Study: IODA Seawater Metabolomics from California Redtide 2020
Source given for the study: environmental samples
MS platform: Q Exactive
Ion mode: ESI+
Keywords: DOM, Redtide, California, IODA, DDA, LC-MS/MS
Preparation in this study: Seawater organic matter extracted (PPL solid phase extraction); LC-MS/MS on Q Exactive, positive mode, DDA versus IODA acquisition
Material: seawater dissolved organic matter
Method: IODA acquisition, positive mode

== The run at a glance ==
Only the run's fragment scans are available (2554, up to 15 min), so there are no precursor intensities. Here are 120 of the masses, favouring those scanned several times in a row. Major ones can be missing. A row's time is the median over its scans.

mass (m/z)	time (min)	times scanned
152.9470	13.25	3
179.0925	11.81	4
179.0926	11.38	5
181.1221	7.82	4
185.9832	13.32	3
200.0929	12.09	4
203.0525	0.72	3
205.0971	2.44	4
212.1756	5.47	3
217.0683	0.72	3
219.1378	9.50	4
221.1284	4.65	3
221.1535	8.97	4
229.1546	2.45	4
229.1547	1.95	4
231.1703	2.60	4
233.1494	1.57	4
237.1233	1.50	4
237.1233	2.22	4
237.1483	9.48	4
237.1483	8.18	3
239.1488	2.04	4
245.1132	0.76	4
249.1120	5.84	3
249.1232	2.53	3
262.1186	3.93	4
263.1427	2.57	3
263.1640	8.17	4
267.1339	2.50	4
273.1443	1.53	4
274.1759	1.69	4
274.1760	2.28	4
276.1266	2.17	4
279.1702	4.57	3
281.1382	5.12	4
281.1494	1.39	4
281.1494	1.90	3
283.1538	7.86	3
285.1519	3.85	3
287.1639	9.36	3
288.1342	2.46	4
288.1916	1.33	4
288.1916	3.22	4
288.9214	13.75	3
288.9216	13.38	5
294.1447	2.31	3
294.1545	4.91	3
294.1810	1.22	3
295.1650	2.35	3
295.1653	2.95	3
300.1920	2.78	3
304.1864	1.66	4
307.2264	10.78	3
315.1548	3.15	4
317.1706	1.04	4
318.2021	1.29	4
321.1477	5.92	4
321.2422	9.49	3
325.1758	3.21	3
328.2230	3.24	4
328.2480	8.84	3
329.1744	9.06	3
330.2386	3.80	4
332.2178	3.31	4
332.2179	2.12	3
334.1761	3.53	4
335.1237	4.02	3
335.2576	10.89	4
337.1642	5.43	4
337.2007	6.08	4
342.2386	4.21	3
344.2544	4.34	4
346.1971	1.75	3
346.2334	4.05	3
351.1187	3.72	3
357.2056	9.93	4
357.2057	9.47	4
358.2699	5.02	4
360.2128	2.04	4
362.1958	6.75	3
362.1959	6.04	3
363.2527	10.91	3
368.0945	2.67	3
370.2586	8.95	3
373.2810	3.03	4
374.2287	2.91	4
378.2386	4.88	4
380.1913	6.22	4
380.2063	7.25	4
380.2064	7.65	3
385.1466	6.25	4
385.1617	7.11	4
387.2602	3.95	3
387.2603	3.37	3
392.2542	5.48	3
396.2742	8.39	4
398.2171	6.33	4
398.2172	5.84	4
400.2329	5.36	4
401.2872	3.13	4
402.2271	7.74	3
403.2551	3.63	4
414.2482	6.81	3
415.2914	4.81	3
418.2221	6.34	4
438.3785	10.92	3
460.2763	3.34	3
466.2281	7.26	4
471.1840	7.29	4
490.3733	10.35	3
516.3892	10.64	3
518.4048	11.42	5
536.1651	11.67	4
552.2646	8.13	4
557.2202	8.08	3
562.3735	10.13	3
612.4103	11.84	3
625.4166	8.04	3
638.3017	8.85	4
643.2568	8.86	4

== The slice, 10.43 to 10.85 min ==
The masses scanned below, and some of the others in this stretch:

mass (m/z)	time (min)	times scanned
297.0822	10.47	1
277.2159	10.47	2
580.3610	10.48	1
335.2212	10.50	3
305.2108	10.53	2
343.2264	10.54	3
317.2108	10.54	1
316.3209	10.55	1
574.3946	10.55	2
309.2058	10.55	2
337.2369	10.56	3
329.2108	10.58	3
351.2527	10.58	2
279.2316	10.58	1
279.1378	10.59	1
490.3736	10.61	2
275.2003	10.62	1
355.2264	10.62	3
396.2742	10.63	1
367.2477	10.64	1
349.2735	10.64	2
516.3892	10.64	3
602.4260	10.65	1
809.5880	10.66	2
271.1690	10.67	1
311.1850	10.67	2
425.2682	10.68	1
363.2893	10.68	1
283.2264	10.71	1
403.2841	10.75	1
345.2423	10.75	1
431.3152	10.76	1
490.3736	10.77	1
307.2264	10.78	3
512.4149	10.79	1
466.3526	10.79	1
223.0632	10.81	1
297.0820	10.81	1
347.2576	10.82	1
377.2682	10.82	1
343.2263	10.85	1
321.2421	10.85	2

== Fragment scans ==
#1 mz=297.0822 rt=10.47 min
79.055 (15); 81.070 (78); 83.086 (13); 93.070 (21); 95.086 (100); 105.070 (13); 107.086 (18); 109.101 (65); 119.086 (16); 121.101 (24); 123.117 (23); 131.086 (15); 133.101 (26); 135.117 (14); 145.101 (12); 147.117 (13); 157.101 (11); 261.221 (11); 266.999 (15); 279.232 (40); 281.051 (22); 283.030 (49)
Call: Low-mass fragments fit 95.086 C7H11+, 93.070 C7H9+, 83.086 C6H11+, 81.070 C6H9+. Formula: undetermined. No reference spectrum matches.

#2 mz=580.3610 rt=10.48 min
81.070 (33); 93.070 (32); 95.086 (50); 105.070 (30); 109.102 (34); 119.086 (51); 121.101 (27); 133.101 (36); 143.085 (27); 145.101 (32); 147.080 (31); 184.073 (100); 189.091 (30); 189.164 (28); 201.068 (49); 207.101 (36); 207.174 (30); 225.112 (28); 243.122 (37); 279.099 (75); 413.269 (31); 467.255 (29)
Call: Ion formula probably C28H55NO9P+. The call may need more than this one scan.
Annotated peaks: 81.070 = C6H9+ | 93.070 = C7H9+ | 95.086 = C7H11+ | 105.070 = C8H9+ | 109.102 = C8H13+ | 119.086 = C9H11+ | 143.085 = C11H11+ | 147.080 = C10H11O+ | 184.073 = C5H15NO4P+ | 189.091 = C12H13O2+ | 189.164 = C14H21+ | 201.068 = C9H14O3P+ | 207.101 = C12H15O3+ | 207.174 = C14H23O+ | 225.112 = C12H17O4+ | 243.122 = C12H19O5+ | 279.099 = C11H20O6P+ | 413.269 = C26H37O4+ | 467.255 = C25H40O6P+

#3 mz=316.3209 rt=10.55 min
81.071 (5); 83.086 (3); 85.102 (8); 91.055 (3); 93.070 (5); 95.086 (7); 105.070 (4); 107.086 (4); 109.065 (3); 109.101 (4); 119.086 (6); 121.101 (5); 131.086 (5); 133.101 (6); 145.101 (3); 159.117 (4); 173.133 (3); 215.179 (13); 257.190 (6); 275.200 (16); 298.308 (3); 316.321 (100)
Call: Ion formula probably C19H42NO2+. The call may need more than this one scan.

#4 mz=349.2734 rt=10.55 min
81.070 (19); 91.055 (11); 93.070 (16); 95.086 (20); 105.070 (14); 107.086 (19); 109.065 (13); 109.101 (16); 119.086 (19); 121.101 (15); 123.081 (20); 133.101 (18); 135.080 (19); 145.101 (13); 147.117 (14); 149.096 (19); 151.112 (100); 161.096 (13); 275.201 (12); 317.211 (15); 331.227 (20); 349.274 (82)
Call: Level 3: related to FA 18:3;O, with +C4H6 (+54.0470 Da). (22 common, 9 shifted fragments) That gives C22H36O3 ([M+H]+). The scaffold is a hypothesis.
Annotated peaks: 81.070 = C6H9+ | 91.055 = C7H7+ | 93.070 = C7H9+ | 95.086 = C7H11+ | 105.070 = C8H9+ | 107.086 = C8H11+ | 109.065 = C7H9O+ | 109.101 = C8H13+ | 119.086 = C9H11+ | 123.081 = C8H11O+ | 147.117 = C11H15+ | 149.096 = C10H13O+ | 151.112 = C10H15O+ loss of C12H22O2 | 349.274 = precursor

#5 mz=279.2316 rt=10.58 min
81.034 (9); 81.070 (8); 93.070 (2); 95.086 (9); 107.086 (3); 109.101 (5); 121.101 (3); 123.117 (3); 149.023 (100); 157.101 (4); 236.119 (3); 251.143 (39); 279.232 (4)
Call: Composition C18H31O2+; not identified further. Some main peaks are unassigned, so the spectrum may be mixed.

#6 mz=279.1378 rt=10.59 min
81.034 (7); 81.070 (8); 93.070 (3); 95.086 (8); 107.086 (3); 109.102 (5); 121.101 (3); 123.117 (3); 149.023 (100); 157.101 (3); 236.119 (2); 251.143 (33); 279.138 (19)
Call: Ion formula probably C19H19O2+. Some main peaks are unassigned, so the spectrum may be mixed.

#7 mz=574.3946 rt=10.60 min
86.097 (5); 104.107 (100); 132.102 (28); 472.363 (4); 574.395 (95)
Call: Ranked ion formulas (unconfirmed): C30H56NO9+ 0.84. If C30H56NO9+: assigned ions: 472.363 C26H50NO6+, 132.102 C6H14NO2+, 104.107 C5H14NO+, 86.097 C5H12N+. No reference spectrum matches.

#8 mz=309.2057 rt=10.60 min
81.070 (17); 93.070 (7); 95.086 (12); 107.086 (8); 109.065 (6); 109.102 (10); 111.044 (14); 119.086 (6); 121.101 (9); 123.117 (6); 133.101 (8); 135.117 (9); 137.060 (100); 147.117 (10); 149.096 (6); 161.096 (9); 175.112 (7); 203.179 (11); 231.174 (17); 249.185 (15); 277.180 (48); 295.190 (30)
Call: Ion C18H29O4+, likely [M+H]+ of C18H28O4; structure open.
Annotated peaks: 81.070 = C6H9+ | 93.070 = C7H9+ | 95.086 = C7H11+ | 107.086 = C8H11+ | 109.065 = C7H9O+ | 109.102 = C8H13+ | 111.044 = C6H7O2+ loss of C12H22O2 | 119.086 = C9H11+ loss of C9H18O4 | 123.117 = C9H15+ loss of C9H14O4 | 135.117 = C10H15+ loss of C8H14O4 | 137.060 = C8H9O2+ loss of C10H20O2 | 147.117 = C11H15+ loss of C7H14O4 | 149.096 = C10H13O+ loss of C8H16O3 | 161.096 = C11H13O+ loss of C7H16O3 | 175.112 = C12H15O+ loss of C6H14O3 | 203.179 = C15H23+ loss of C3H6O4 | 231.174 = C16H23O+ loss of C2H6O3 | 249.185 = C16H25O2+ loss of C2H4O2 | 277.180 = C17H25O3+ loss of CH4O | 295.190 = C17H27O4+ loss of CH2

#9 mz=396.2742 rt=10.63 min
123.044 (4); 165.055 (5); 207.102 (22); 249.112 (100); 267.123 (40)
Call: Ion formula probably C22H38NO5+. Some main peaks are unassigned, so the spectrum may be mixed.

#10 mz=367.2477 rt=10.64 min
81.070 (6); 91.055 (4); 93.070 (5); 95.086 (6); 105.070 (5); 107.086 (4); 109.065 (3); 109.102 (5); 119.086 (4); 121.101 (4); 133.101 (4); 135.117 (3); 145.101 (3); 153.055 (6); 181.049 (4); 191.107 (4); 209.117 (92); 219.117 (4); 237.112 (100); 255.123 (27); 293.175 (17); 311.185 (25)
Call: Ion formula probably C21H35O5+.
Annotated peaks: 81.070 = C6H9+ | 93.070 = C7H9+ | 95.086 = C7H11+ | 105.070 = C8H9+ | 107.086 = C8H11+ | 109.102 = C8H13+ | 153.055 = C8H9O3+ | 181.049 = C9H9O4+ loss of C12H26O | 191.107 = C12H15O2+ loss of C9H20O3 | 209.117 = C12H17O3+ loss of C9H18O2 | 237.112 = C13H17O4+ loss of C8H18O | 255.123 = C13H19O5+ loss of C8H16 | 293.175 = C17H25O4+ loss of C4H10O | 311.185 = C17H27O5+ loss of C4H8

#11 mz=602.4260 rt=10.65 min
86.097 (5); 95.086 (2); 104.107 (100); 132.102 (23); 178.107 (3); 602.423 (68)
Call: Low-mass fragments fit 132.102 C6H14NO2+, 104.107 C5H14NO+. Ranked ion formulas (unconfirmed): C32H60NO9+ 0.82. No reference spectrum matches.

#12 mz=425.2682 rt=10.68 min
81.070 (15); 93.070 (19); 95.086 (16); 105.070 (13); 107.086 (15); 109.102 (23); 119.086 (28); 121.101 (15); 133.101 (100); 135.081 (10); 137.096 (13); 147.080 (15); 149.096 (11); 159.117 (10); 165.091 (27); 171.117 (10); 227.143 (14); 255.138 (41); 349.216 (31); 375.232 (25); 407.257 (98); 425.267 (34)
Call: Composition C27H37O4+; not identified further.
Annotated peaks: 81.070 = C6H9+ | 93.070 = C7H9+ | 95.086 = C7H11+ | 105.070 = C8H9+ | 107.086 = C8H11+ | 109.102 = C8H13+ | 119.086 = C9H11+ | 137.096 = C9H13O+ | 147.080 = C10H11O+ | 149.096 = C10H13O+ | 159.117 = C12H15+ | 165.091 = C10H13O2+ | 171.117 = C13H15+ | 227.143 = C16H19O+ loss of C11H18O3 | 255.138 = C17H19O2+ loss of C10H18O2 | 349.216 = C24H29O2+ loss of C3H8O2 | 375.232 = C26H31O2+ | 425.267 = precursor

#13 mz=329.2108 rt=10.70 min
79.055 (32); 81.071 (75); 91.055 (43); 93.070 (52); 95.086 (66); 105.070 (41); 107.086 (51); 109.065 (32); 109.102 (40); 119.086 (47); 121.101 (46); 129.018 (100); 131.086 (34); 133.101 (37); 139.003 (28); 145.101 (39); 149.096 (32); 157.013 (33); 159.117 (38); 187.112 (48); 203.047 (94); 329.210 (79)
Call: Composition C21H29O3+; not identified further.
Annotated peaks: 79.055 = C6H7+ | 81.071 = C6H9+ | 91.055 = C7H7+ | 93.070 = C7H9+ | 95.086 = C7H11+ | 105.070 = C8H9+ | 107.086 = C8H11+ | 109.065 = C7H9O+ | 109.102 = C8H13+ | 119.086 = C9H11+ | 149.096 = C10H13O+ loss of C11H16O2 | 159.117 = C12H15+ loss of C9H14O3 | 187.112 = C13H15O+ loss of C8H14O2 | 329.210 = precursor

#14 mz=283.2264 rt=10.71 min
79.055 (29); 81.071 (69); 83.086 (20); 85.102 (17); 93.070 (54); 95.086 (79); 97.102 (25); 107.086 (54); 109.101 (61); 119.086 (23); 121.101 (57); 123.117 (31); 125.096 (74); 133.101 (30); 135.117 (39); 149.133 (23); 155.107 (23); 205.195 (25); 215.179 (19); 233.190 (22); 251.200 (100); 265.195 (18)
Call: Composition C17H31O3+; not identified further.
Annotated peaks: 79.055 = C6H7+ | 81.071 = C6H9+ | 83.086 = C6H11+ | 85.102 = C6H13+ loss of C11H18O3 | 93.070 = C7H9+ loss of C10H22O3 | 95.086 = C7H11+ loss of C10H20O3 | 97.102 = C7H13+ loss of C10H18O3 | 107.086 = C8H11+ loss of C9H20O3 | 109.101 = C8H13+ loss of C9H18O3 | 119.086 = C9H11+ | 123.117 = C9H15+ loss of C8H16O3 | 125.096 = C8H13O+ loss of C9H18O2 | 135.117 = C10H15+ loss of C7H16O3 | 149.133 = C11H17+ loss of C6H14O3 | 155.107 = C9H15O2+ loss of C8H16O | 205.195 = C15H25+ loss of C2H6O3 | 215.179 = C16H23+ | 233.190 = C16H25O+ | 251.200 = C16H27O2+ loss of CH4O

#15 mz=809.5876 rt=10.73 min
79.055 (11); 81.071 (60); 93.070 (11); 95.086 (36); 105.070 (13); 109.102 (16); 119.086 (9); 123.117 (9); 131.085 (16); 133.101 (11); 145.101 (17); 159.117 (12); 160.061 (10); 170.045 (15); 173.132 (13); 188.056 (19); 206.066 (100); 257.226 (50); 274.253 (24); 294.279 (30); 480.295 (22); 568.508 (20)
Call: Low-mass fragments fit 173.132 C13H17+, 160.061 C6H10NO4+, 159.117 C12H15+, 123.117 C9H15+, 119.086 C9H11+, 109.102 C8H13+, 105.070 C8H9+, 95.086 C7H11+, 93.070 C7H9+. Formula: undetermined. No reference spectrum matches.

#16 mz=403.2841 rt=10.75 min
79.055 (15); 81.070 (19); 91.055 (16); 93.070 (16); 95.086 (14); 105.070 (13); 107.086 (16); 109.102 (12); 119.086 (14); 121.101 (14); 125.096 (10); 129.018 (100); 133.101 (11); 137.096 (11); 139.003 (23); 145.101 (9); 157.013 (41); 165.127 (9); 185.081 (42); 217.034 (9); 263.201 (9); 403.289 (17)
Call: Ion formula probably C25H39O4+.
Annotated peaks: 79.055 = C6H7+ | 81.070 = C6H9+ | 91.055 = C7H7+ | 93.070 = C7H9+ | 95.086 = C7H11+ | 105.070 = C8H9+ | 107.086 = C8H11+ | 109.102 = C8H13+ | 119.086 = C9H11+ | 125.096 = C8H13O+ | 129.018 = C5H5O4+ | 137.096 = C9H13O+ | 165.127 = C11H17O+ | 185.081 = C9H13O4+ | 263.201 = C17H27O2+ loss of C8H12O2 | 403.289 = precursor

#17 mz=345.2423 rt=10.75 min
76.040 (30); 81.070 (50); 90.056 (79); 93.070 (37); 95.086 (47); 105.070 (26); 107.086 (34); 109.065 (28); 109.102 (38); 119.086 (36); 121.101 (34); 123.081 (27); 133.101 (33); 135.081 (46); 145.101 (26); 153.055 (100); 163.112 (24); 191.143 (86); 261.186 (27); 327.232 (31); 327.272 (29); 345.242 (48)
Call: Composition C22H33O3+; not identified further.
Annotated peaks: 81.070 = C6H9+ | 93.070 = C7H9+ | 95.086 = C7H11+ | 105.070 = C8H9+ | 107.086 = C8H11+ | 109.065 = C7H9O+ | 109.102 = C8H13+ | 119.086 = C9H11+ | 123.081 = C8H11O+ | 153.055 = C8H9O3+ loss of C14H24 | 163.112 = C11H15O+ loss of C11H18O2 | 191.143 = C13H19O+ loss of C9H14O2 | 261.186 = C17H25O2+ loss of C5H8O | 327.232 = C22H31O2+ loss of H2O | 345.242 = precursor

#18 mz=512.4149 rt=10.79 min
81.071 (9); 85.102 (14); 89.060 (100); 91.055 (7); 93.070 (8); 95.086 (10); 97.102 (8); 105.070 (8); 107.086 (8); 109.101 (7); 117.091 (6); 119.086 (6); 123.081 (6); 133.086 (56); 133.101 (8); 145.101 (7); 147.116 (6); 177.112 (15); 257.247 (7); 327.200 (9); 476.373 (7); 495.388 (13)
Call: Tentatively Dodecylheptaglycol, CCCCCCCCCCCCOCCOCCOCCOCCOCCOCCOCCO or a related isomer (C26H54O8, [M+NH4]+).
Annotated peaks: 81.071 = C6H9+ | 85.102 = C6H13+ | 89.060 = C4H9O2+ | 91.055 = C7H7+ | 93.070 = C7H9+ | 95.086 = C7H11+ | 97.102 = C7H13+ | 105.070 = C8H9+ | 107.086 = C8H11+ | 109.101 = C8H13+ | 117.091 = C6H13O2+ | 119.086 = C9H11+ | 123.081 = C8H11O+ | 147.116 = C11H15+ | 177.112 = C8H17O4+ | 257.247 = C16H33O2+

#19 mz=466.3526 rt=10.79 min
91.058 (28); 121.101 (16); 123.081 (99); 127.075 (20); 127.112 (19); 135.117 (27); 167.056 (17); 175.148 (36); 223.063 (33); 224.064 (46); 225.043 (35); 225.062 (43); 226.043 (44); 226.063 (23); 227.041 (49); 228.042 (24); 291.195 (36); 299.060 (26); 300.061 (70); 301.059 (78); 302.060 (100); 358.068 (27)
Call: Ion formula probably C27H48NO5+.

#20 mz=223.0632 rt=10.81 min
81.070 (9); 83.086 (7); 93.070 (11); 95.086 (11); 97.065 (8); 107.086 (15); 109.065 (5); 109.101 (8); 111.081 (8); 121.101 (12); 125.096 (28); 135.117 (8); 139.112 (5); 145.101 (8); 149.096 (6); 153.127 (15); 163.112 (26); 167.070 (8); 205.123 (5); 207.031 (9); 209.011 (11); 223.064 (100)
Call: Low-mass fragments fit 125.096 C8H13O+, 111.081 C7H11O+, 109.065 C7H9O+, 107.086 C8H11+, 97.065 C6H9O+, 95.086 C7H11+, 93.070 C7H9+, 81.070 C6H9+. Formula: undetermined. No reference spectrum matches.

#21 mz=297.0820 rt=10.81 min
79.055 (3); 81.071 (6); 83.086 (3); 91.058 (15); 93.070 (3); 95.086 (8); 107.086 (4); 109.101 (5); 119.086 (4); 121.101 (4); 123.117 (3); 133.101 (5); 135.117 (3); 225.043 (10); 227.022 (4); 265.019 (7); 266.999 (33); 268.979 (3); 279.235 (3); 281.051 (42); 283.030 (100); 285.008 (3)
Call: Reads as iron adduct ion (FeC10H25O4S+).

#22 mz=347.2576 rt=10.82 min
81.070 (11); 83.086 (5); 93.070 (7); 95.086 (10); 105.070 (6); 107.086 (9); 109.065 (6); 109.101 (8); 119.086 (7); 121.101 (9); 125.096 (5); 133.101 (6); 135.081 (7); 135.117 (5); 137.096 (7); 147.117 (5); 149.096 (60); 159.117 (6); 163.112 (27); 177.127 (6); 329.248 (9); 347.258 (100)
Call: Composition C22H35O3+; not identified further.
Annotated peaks: 81.070 = C6H9+ | 83.086 = C6H11+ | 93.070 = C7H9+ | 95.086 = C7H11+ | 105.070 = C8H9+ | 107.086 = C8H11+ | 109.065 = C7H9O+ | 109.101 = C8H13+ | 119.086 = C9H11+ | 125.096 = C8H13O+ | 135.117 = C10H15+ | 137.096 = C9H13O+ | 147.117 = C11H15+ | 149.096 = C10H13O+ loss of C12H22O2 | 159.117 = C12H15+ loss of C10H20O3 | 163.112 = C11H15O+ loss of C11H20O2 | 177.127 = C12H17O+ loss of C10H18O2 | 329.248 = C22H33O2+ loss of H2O | 347.258 = precursor

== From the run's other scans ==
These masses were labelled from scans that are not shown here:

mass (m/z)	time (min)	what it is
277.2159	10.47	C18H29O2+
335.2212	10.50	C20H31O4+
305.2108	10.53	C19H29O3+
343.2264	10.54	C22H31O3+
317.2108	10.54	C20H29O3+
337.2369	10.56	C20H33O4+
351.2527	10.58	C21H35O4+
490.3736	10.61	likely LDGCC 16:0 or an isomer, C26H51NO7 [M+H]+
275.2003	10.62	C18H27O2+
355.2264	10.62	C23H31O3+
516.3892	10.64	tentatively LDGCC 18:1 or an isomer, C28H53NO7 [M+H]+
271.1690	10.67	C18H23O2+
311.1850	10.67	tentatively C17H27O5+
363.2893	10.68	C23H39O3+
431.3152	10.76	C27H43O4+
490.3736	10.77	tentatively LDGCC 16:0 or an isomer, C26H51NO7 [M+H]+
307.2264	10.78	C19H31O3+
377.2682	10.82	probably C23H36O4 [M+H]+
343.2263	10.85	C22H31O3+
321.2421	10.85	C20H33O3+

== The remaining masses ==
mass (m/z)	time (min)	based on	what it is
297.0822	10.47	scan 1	unknown
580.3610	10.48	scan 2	tentatively C28H55NO9P+
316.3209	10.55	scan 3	tentatively C19H42NO2+
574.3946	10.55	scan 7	unknown
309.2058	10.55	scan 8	probably C18H28O4 [M+H]+
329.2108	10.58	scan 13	C21H29O3+
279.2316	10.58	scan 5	probably C18H31O2+ (the spectrum may be mixed)
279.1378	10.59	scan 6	tentatively C19H19O2+ (the spectrum may be mixed)
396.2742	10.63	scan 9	tentatively C22H38NO5+ (the spectrum may be mixed)
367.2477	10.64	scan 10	tentatively C21H35O5+
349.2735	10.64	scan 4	probably C22H36O3 [M+H]+
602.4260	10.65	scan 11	unknown
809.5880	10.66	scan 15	unknown
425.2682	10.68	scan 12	C27H37O4+
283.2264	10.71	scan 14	C17H31O3+
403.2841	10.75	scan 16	tentatively C25H39O4+
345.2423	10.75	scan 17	C22H33O3+
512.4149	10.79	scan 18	tentatively Dodecylheptaglycol or an isomer, C26H54O8 [M+NH4]+, usually a lab contaminant
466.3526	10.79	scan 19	tentatively C27H48NO5+
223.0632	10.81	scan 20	unknown
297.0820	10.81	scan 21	probably an iron adduct ion
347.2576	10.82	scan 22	C22H35O3+